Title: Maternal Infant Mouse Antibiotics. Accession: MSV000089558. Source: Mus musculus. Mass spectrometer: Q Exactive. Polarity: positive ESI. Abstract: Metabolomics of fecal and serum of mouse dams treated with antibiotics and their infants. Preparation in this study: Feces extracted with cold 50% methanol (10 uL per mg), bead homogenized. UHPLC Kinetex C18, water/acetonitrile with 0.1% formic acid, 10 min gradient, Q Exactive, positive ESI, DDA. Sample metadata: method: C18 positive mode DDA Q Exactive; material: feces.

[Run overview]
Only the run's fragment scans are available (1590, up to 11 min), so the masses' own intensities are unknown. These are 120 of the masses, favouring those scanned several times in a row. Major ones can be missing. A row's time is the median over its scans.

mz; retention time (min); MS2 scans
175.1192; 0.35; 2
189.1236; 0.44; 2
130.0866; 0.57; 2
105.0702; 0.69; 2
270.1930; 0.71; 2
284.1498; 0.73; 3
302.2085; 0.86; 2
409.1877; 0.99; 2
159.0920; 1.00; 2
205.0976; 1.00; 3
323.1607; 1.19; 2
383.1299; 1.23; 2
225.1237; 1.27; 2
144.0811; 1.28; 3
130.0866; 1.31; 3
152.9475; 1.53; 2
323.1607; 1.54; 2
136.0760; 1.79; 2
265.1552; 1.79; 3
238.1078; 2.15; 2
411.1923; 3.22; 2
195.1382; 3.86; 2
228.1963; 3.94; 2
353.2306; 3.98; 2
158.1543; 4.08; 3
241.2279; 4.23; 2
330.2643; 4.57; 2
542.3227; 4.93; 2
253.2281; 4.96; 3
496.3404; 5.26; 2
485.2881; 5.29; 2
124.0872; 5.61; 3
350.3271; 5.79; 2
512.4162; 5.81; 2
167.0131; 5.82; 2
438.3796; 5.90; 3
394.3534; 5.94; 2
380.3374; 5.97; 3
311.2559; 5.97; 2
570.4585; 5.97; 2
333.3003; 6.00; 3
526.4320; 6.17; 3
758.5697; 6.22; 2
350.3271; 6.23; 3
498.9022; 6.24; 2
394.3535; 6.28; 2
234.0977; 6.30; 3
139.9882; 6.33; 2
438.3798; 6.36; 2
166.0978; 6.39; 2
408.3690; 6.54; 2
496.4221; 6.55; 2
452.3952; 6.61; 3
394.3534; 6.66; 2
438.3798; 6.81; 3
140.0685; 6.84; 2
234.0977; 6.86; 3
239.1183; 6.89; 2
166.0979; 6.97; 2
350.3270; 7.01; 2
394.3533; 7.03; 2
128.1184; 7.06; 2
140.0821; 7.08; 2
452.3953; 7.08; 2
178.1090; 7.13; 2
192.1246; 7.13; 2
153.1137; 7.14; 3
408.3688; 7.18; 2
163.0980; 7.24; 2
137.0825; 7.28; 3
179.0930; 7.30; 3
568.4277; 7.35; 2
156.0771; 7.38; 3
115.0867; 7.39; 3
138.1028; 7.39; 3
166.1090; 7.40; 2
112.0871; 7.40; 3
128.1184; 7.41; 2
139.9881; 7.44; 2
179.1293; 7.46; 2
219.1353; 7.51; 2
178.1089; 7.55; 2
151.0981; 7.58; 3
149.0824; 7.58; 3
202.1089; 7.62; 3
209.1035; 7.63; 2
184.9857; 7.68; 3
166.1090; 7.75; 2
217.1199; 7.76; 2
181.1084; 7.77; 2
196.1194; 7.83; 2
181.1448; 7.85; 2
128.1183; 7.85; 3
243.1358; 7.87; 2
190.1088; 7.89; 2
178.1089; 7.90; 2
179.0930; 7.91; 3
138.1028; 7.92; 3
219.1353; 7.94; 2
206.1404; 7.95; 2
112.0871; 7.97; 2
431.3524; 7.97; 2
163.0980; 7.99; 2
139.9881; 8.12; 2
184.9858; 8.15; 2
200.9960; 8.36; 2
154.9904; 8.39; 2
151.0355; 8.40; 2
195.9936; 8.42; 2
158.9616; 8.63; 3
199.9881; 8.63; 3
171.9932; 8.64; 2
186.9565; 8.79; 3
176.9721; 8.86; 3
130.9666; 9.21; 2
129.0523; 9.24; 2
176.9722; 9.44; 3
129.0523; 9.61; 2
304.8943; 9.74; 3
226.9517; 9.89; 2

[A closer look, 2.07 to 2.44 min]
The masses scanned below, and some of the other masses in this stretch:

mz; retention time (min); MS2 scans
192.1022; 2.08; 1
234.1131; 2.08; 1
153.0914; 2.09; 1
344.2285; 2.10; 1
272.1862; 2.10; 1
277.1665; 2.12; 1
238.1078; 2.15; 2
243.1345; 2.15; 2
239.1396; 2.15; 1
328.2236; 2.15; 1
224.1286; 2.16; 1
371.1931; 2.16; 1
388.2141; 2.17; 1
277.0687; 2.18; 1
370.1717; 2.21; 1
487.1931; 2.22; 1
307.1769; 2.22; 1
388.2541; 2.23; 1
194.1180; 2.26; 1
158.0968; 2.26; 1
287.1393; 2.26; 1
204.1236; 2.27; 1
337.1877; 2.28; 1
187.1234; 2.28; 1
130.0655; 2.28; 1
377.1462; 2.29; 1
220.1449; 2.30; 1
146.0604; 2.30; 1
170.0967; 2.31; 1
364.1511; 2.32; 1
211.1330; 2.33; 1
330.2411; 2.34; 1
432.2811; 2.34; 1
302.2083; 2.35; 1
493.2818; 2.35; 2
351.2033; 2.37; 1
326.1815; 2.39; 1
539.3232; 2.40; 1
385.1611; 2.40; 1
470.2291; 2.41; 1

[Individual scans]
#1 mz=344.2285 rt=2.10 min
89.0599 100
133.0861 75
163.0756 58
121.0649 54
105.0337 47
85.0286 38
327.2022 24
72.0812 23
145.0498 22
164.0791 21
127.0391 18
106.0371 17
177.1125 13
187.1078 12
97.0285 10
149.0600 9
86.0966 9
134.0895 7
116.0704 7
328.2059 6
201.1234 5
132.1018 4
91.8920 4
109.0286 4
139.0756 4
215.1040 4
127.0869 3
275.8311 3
Composition C14H34NO8+; not identified further. Estimated probability 0.99. Class: Organooxygen compounds.
Peak formulas, by exact mass: 85.0286 C4H5O2+; 89.0599 C4H9O2+; 97.0285 C5H5O2+; 105.0337 C7H5O+; 109.0286 C6H5O2+; 121.0649 C8H9O+; 127.0391 C6H7O3+; 133.0861 C6H13O3+; 145.0498 C6H9O4+; 149.0600 C9H9O2+; 163.0756 C10H11O2+; 177.1125 C8H17O4+; 327.2022 C14H31O8+

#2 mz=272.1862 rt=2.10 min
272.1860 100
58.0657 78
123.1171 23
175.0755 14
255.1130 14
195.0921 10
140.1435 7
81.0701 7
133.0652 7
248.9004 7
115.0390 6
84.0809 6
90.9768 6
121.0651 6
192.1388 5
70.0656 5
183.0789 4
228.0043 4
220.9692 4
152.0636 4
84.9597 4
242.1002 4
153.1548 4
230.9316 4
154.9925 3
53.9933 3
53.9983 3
Ion C14H26NO4+, likely [M+H]+ of C14H25NO4; structure open. Estimated probability 0.94.
Peak formulas, by exact mass: 58.0657 C3H8N+; 70.0656 C4H8N+; 81.0701 C6H9+; 84.0809 C5H10N+; 115.0390 C5H7O3+; 121.0651 C8H9O+; 123.1171 C9H15+; 133.0652 C9H9O+; 140.1435 C9H18N+; 192.1388 C12H18NO+; 272.1860 precursor
Structure candidates for C14H25NO4 [M+H]+, most likely first: CC1(C)CC(OC(=O)CCCC(=O)O)CC(C)(C)N1: 35%; COC(=O)CCC(=O)OC1CC(C)(C)NC(C)(C)C1: 26%; CC(CC(=O)OC1CC(C)(C)NC(C)(C)C1)C(=O)O: 5%; something else: 34%

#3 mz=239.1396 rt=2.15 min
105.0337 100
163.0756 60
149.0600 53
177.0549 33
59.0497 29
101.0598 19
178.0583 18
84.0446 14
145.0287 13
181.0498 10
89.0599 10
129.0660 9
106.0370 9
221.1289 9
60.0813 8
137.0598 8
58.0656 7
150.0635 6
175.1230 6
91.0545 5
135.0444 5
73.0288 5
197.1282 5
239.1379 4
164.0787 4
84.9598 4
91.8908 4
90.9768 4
Ion C12H19N2O3+, likely [M+NH4]+ of C12H15NO3; structure open. Estimated probability 0.94.
Peak formulas, by exact mass: 58.0656 C3H8N+; 59.0497 C3H7O+; 60.0813 C3H10N+; 73.0288 C3H5O2+; 84.0446 C4H6NO+; 91.0545 C7H7+; 101.0598 C5H9O2+; 105.0337 C7H5O+; 129.0660 C5H9N2O2+; 135.0444 C8H7O2+; 137.0598 C8H9O2+; 149.0600 C9H9O2+; 163.0756 C10H11O2+; 175.1230 C11H15N2+; 197.1282 C10H17N2O2+; 221.1289 C12H17N2O2+; 239.1379 precursor

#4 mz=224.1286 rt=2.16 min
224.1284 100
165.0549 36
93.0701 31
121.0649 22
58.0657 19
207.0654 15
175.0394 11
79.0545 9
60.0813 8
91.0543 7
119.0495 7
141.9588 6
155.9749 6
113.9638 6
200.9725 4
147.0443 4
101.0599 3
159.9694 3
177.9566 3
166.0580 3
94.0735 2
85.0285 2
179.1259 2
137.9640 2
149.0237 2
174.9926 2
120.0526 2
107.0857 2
Composition C12H18NO3+; not identified further. Estimated probability 1.00.
Peak formulas, by exact mass: 58.0657 C3H8N+; 60.0813 C3H10N+; 79.0545 C6H7+; 85.0285 C4H5O2+; 91.0543 C7H7+; 93.0701 C7H9+; 101.0599 C5H9O2+; 107.0857 C8H11+; 119.0495 C8H7O+; 121.0649 C8H9O+; 147.0443 C9H7O2+; 165.0549 C9H9O3+; 224.1284 precursor

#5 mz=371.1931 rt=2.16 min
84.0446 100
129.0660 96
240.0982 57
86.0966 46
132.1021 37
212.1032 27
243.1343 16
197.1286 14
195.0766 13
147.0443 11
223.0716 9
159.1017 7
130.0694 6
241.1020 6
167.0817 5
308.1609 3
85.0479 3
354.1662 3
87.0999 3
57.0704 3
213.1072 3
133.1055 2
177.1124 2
Ion C16H27N4O6+, likely [M+H]+ of C16H26N4O6; structure open. Estimated probability 0.82.
Peak formulas, by exact mass: 84.0446 C4H6NO+; 86.0966 C5H12N+; 129.0660 C5H9N2O2+; 132.1021 C6H14NO2+; 147.0443 C9H7O2+; 159.1017 C8H15O3+; 167.0817 C8H11N2O2+; 195.0766 C9H11N2O3+; 197.1286 C10H17N2O2+; 212.1032 C9H14N3O3+; 223.0716 C10H11N2O4+; 240.0982 C10H14N3O4+; 243.1343 C11H19N2O4+
Structure candidates for C16H26N4O6 [M+H]+, most likely first: CC(C)CC(NC(=O)C(CCC(N)=O)NC(=O)C1CCC(=O)N1)C(=O)O (in silico): 9%; CCC(C)C(NC(=O)C(CCC(N)=O)NC(=O)C1CCC(=O)N1)C(=O)O (in silico): 3%; something else: 88%

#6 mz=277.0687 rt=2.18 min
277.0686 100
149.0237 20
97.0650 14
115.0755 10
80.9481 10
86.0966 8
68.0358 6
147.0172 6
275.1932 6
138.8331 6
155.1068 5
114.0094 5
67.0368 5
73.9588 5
Fragments with one fitting formula: 115.0755 C6H11O2+, 97.0650 C6H9O+, 86.0966 C5H12N+.

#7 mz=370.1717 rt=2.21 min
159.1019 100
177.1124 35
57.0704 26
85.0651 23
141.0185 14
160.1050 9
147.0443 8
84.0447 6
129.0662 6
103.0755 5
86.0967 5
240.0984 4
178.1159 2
Ion C14H28NO10+, likely [M+NH4]+ of C14H24O10; structure open. Estimated probability 0.97.
Peak formulas, by exact mass: 57.0704 C4H9+; 85.0651 C5H9O+; 103.0755 C5H11O2+; 141.0185 C6H5O4+; 147.0443 C9H7O2+; 159.1019 C8H15O3+; 177.1124 C8H17O4+

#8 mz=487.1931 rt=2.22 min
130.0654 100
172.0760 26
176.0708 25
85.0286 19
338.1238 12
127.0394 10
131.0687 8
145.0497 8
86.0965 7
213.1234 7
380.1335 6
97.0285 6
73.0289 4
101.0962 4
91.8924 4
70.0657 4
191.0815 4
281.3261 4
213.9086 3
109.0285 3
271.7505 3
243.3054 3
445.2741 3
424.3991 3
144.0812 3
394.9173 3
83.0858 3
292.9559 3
Ion C21H31N2O11+, likely [M+NH4]+ of C21H27NO11; structure open. Estimated probability 0.95.
Peak formulas, by exact mass: 73.0289 C3H5O2+; 85.0286 C4H5O2+; 86.0965 C5H12N+; 97.0285 C5H5O2+; 101.0962 C6H13O+; 127.0394 C6H7O3+; 130.0654 C9H8N+; 145.0497 C6H9O4+; 172.0760 C11H10NO+; 176.0708 C10H10NO2+; 213.1234 C10H17N2O3+; 338.1238 C16H20NO7+

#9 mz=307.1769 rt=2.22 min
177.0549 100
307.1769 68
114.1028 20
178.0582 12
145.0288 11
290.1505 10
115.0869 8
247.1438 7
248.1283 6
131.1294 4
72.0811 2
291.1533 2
C15H22N4O3, [M+H]+: Feruloyl agmatine or an isomer (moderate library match). COc1cc(C=CC(=O)NCCCCN=C(N)N)ccc1O.
Peak formulas, by exact mass: 72.0811 C4H10N+; 114.1028 C5H12N3+; 131.1294 C5H15N4+; 145.0288 C9H5O2+; 177.0549 C10H9O3+; 307.1769 precursor

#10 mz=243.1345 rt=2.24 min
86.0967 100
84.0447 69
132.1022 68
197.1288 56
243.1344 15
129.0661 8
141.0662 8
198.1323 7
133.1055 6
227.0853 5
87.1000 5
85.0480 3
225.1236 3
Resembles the [M+H]+ spectrum of Pyroglutamylvaline (CC(C)C(NC(=O)C1CCC(=O)N1)C(=O)O, m/z 229.1183); the precursor differs by +CH2. Formula C11H18N2O4, [M+H]+. Probably one more CH2 (methylated form or homolog); the site is not known. The link is tentative.
Peak formulas, by exact mass: 84.0447 C4H6NO+; 86.0967 C5H12N+; 129.0661 C5H9N2O2+; 132.1022 C6H14NO2+; 197.1288 C10H17N2O2+; 225.1236 C11H17N2O3+; 243.1344 precursor

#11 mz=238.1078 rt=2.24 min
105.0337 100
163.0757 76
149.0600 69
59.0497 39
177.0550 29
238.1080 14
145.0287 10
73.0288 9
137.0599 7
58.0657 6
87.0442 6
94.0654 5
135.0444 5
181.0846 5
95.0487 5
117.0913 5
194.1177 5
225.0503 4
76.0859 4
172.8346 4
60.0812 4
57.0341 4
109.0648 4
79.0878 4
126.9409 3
Composition C12H16NO4+; not identified further. Estimated probability 0.96.
Peak formulas, by exact mass: 58.0657 C3H8N+; 59.0497 C3H7O+; 73.0288 C3H5O2+; 87.0442 C4H7O2+; 94.0654 C6H8N+; 95.0487 C6H7O+; 105.0337 C7H5O+; 117.0913 C6H13O2+; 135.0444 C8H7O2+; 137.0599 C8H9O2+; 145.0287 C9H5O2+; 149.0600 C9H9O2+; 163.0757 C10H11O2+; 177.0550 C10H9O3+; 194.1177 C11H16NO2+; 238.1080 precursor

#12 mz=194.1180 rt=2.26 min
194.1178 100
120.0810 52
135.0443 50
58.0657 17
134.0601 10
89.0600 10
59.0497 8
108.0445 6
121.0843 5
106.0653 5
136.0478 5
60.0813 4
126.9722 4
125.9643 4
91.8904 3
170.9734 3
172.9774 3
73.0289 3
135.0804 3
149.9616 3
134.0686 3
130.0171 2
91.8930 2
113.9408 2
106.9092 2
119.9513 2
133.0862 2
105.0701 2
Ion C11H16NO2+, likely [M+H]+ of C11H15NO2; structure open. Estimated probability 0.90.
Peak formulas, by exact mass: 58.0657 C3H8N+; 59.0497 C3H7O+; 60.0813 C3H10N+; 73.0289 C3H5O2+; 106.0653 C7H8N+; 108.0445 C6H6NO+; 120.0810 C8H10N+; 134.0601 C8H8NO+; 135.0443 C8H7O2+; 135.0804 C9H11O+; 194.1178 precursor

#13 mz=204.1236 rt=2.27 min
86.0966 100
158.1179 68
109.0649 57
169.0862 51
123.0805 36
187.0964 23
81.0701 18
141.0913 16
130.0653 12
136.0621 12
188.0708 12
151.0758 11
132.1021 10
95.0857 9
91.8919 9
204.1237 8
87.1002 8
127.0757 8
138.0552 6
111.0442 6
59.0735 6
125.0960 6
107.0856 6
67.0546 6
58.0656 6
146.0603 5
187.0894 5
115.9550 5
Composition C9H18NO4+; not identified further. Estimated probability 1.00. Class: Carboxylic acids and derivatives.
Peak formulas, by exact mass: 58.0656 C3H8N+; 67.0546 C5H7+; 81.0701 C6H9+; 86.0966 C5H12N+; 95.0857 C7H11+; 107.0856 C8H11+; 109.0649 C7H9O+; 111.0442 C6H7O2+; 123.0805 C8H11O+; 125.0960 C8H13O+; 127.0757 C7H11O2+; 132.1021 C6H14NO2+; 138.0552 C7H8NO2+; 141.0913 C8H13O2+; 151.0758 C9H11O2+; 158.1179 C8H16NO2+; 169.0862 C9H13O3+; 187.0964 C9H15O4+; 204.1237 precursor

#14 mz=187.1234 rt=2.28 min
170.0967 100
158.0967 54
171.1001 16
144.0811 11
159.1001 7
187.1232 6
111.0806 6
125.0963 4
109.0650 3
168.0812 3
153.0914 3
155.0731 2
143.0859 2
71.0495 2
Ion C12H15N2+, likely [M+H]+ of C12H14N2; structure open. Estimated probability 0.98.
Peak formulas, by exact mass: 144.0811 C10H10N+; 158.0967 C11H12N+; 170.0967 C12H12N+; 187.1232 precursor

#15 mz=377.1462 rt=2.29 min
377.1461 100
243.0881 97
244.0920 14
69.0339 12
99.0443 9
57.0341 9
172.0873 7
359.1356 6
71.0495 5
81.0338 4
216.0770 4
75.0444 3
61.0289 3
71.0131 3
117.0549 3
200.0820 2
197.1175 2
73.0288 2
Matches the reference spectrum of Riboflavin. Formula C17H20N4O6, ion [M+H]+, structure Cc1cc2nc3c(O)nc(=O)nc-3n(CC(O)C(O)C(O)CO)c2cc1C. (Pteridines and derivatives).
Peak formulas, by exact mass: 57.0341 C3H5O+; 61.0289 C2H5O2+; 69.0339 C4H5O+; 71.0131 C3H3O2+; 71.0495 C4H7O+; 73.0288 C3H5O2+; 75.0444 C3H7O2+; 81.0338 C5H5O+; 99.0443 C5H7O2+; 117.0549 C5H9O3+; 172.0873 C10H10N3+; 200.0820 C11H10N3O+; 216.0770 C11H10N3O2+; 243.0881 C12H11N4O2+ from *n1c2nc(=O)nc(O)c-2nc2cc(C)c(C)cc21; 359.1356 C17H19N4O5+; 377.1461 precursor

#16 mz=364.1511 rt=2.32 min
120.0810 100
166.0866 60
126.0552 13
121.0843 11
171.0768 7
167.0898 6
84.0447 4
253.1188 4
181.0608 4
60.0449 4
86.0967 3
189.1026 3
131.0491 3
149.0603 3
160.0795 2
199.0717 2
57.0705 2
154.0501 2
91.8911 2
Composition C17H22N3O6+; not identified further. Estimated probability 0.97.
Peak formulas, by exact mass: 84.0447 C4H6NO+; 120.0810 C8H10N+; 126.0552 C6H8NO2+; 166.0866 C9H12NO2+; 171.0768 C7H11N2O3+; 253.1188 C12H17N2O4+

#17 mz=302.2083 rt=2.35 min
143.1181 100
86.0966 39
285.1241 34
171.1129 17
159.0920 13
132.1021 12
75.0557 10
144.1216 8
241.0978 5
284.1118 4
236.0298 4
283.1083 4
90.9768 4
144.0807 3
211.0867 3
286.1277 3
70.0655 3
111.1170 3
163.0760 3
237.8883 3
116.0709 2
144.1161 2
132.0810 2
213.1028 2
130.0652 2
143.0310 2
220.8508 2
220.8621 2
Ion C14H28N3O4+, likely [M+H]+ of C14H27N3O4; structure open. Estimated probability 0.93.
Peak formulas, by exact mass: 75.0557 C2H7N2O+; 86.0966 C5H12N+; 132.1021 C6H14NO2+; 143.1181 C7H15N2O+; 159.0920 C10H11N2+; 171.1129 C8H15N2O2+
Structure candidates for C14H27N3O4 [M+H]+, most likely first: Gly-Ile-Ile, CCC(C)C(NC(=O)C(NC(=O)CN)C(C)CC)C(=O)O: 14%; something else: 86%

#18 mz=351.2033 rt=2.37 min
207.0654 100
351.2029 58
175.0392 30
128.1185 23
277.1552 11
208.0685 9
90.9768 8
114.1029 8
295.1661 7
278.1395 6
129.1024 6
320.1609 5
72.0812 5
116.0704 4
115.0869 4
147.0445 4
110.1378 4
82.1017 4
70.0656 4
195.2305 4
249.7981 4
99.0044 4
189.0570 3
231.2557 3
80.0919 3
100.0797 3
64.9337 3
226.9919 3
Ion C17H27N4O4+, likely [M+H]+ of C17H26N4O4; structure open. Estimated probability 0.94. Class: Cinnamic acids and derivatives.
Peak formulas, by exact mass: 72.0812 C4H10N+; 114.1029 C5H12N3+; 115.0869 C5H11N2O+; 116.0704 C5H10NO2+; 128.1185 C6H14N3+; 129.1024 C6H13N2O+; 147.0445 C9H7O2+; 175.0392 C10H7O3+; 207.0654 C11H11O4+; 277.1552 C15H21N2O3+; 278.1395 C15H20NO4+; 295.1661 C15H23N2O4+; 320.1609 C16H22N3O4+; 351.2029 precursor
Structure candidates for C17H26N4O4 [M+H]+, most likely first: CNC(=N)NCCCCNC(=O)C=Cc1cc(OC)c(O)c(OC)c1 (in silico): 12%; something else: 88%

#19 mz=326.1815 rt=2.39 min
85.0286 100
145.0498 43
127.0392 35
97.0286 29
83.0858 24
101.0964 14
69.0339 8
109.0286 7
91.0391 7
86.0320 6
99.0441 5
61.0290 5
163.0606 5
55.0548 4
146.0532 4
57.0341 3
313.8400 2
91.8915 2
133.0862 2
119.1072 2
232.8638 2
Ion C13H28NO8+, likely [M+NH4]+ of C13H24O8; structure open. Estimated probability 0.97. Class: Fatty Acyls.
Peak formulas, by exact mass: 55.0548 C4H7+; 61.0290 C2H5O2+; 69.0339 C4H5O+; 83.0858 C6H11+; 85.0286 C4H5O2+; 91.0391 C3H7O3+; 97.0286 C5H5O2+; 99.0441 C5H7O2+; 101.0964 C6H13O+; 109.0286 C6H5O2+; 127.0392 C6H7O3+; 145.0498 C6H9O4+; 163.0606 C6H11O5+

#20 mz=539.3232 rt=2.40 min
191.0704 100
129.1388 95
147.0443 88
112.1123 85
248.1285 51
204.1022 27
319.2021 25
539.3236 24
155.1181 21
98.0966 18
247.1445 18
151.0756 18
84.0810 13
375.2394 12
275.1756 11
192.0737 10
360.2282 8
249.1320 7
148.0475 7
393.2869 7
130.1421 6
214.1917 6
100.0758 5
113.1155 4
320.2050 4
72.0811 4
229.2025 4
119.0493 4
Ion C30H43N4O5+, likely [M+H]+ of C30H42N4O5; structure open. Estimated probability 0.97.
Peak formulas, by exact mass: 72.0811 C4H10N+; 84.0810 C5H10N+; 98.0966 C6H12N+; 100.0758 C5H10NO+; 112.1123 C7H14N+; 129.1388 C7H17N2+; 147.0443 C9H7O2+; 151.0756 C9H11O2+; 155.1181 C8H15N2O+; 191.0704 C11H11O3+; 204.1022 C12H14NO2+; 214.1917 C11H24N3O+; 229.2025 C11H25N4O+; 247.1445 C14H19N2O2+; 248.1285 C14H18NO3+; 275.1756 C16H23N2O2+; 319.2021 C18H27N2O3+; 360.2282 C20H30N3O3+; 375.2394 C20H31N4O3+; 393.2869 C21H37N4O3+; 539.3236 precursor
Structure candidates for C30H42N4O5 [M+H]+, most likely first: COc1ccc(C=CC(=O)N2CCCCNCCCNC(c3ccc(O)cc3)CC(=O)NCCC2)cc1OC (in silico): 13%; something else: 87%

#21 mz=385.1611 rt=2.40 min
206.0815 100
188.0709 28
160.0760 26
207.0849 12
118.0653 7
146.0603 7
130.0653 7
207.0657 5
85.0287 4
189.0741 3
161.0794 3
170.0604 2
Ion C17H25N2O8+, likely [M+NH4]+ of C17H21NO8; structure open. Estimated probability 0.99.
Peak formulas, by exact mass: 118.0653 C8H8N+; 130.0653 C9H8N+; 146.0603 C9H8NO+; 160.0760 C10H10NO+; 188.0709 C11H10NO2+; 206.0815 C11H12NO3+; 207.0657 C11H11O4+
Structure candidates for C17H21NO8 [M+NH4]+, most likely first: O=C(O)C(Cc1c[nH]c2ccccc12)OC1OC(CO)C(O)C(O)C1O (in silico): 12%; something else: 88%

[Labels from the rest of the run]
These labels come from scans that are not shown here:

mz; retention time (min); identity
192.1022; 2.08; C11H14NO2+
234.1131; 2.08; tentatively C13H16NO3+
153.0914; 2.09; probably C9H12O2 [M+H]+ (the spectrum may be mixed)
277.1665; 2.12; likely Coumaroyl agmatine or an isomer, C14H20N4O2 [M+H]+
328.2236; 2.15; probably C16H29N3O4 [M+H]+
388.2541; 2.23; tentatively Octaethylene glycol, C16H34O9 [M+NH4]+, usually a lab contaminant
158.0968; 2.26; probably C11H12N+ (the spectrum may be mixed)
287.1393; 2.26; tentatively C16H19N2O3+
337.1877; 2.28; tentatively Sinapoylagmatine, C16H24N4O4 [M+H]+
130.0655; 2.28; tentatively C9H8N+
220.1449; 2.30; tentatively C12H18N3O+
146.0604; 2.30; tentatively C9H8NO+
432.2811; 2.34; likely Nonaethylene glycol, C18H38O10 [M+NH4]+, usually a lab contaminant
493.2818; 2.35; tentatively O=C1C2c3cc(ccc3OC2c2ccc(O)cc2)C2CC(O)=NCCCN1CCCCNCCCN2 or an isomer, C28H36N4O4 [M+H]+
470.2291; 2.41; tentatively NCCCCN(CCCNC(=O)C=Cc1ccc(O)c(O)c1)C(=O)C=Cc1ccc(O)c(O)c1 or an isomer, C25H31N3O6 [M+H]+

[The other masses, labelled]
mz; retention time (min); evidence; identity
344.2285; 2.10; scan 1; C14H34NO8+
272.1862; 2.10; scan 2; probably C14H25NO4 [M+H]+
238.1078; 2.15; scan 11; C12H16NO4+
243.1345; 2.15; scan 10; probably C11H18N2O4 [M+H]+
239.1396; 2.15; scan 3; probably C12H15NO3 [M+NH4]+
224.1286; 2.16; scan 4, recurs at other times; C12H18NO3+ (perhaps background, or a peak's tail)
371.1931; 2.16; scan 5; probably C16H26N4O6 [M+H]+
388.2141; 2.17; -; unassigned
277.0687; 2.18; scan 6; unassigned
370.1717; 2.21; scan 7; probably C14H24O10 [M+NH4]+
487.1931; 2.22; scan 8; probably C21H27NO11 [M+NH4]+
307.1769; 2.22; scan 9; tentatively Feruloyl agmatine or an isomer, C15H22N4O3 [M+H]+
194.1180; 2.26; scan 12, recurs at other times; probably C11H15NO2 [M+H]+ (perhaps background, or a peak's tail)
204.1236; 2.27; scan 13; C9H18NO4+
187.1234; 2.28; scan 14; probably C12H14N2 [M+H]+
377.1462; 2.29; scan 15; putatively Riboflavin, C17H20N4O6 [M+H]+
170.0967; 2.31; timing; probably [M+H-NH3]+ of the molecule that gives 187.1234 (C12H14N2)
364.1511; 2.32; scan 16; C17H22N3O6+
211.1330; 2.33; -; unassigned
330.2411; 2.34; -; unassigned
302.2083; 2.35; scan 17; probably C14H27N3O4 [M+H]+
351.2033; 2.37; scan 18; probably C17H26N4O4 [M+H]+
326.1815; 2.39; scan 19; probably C13H24O8 [M+NH4]+
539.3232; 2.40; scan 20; probably C30H42N4O5 [M+H]+
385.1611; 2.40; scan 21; probably C17H21NO8 [M+NH4]+

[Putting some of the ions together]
- At 2.28 min, 2 masses probably come from one molecule, C12H14N2: 187.1234 [M+H]+ and 170.0967 [M+H-NH3]+.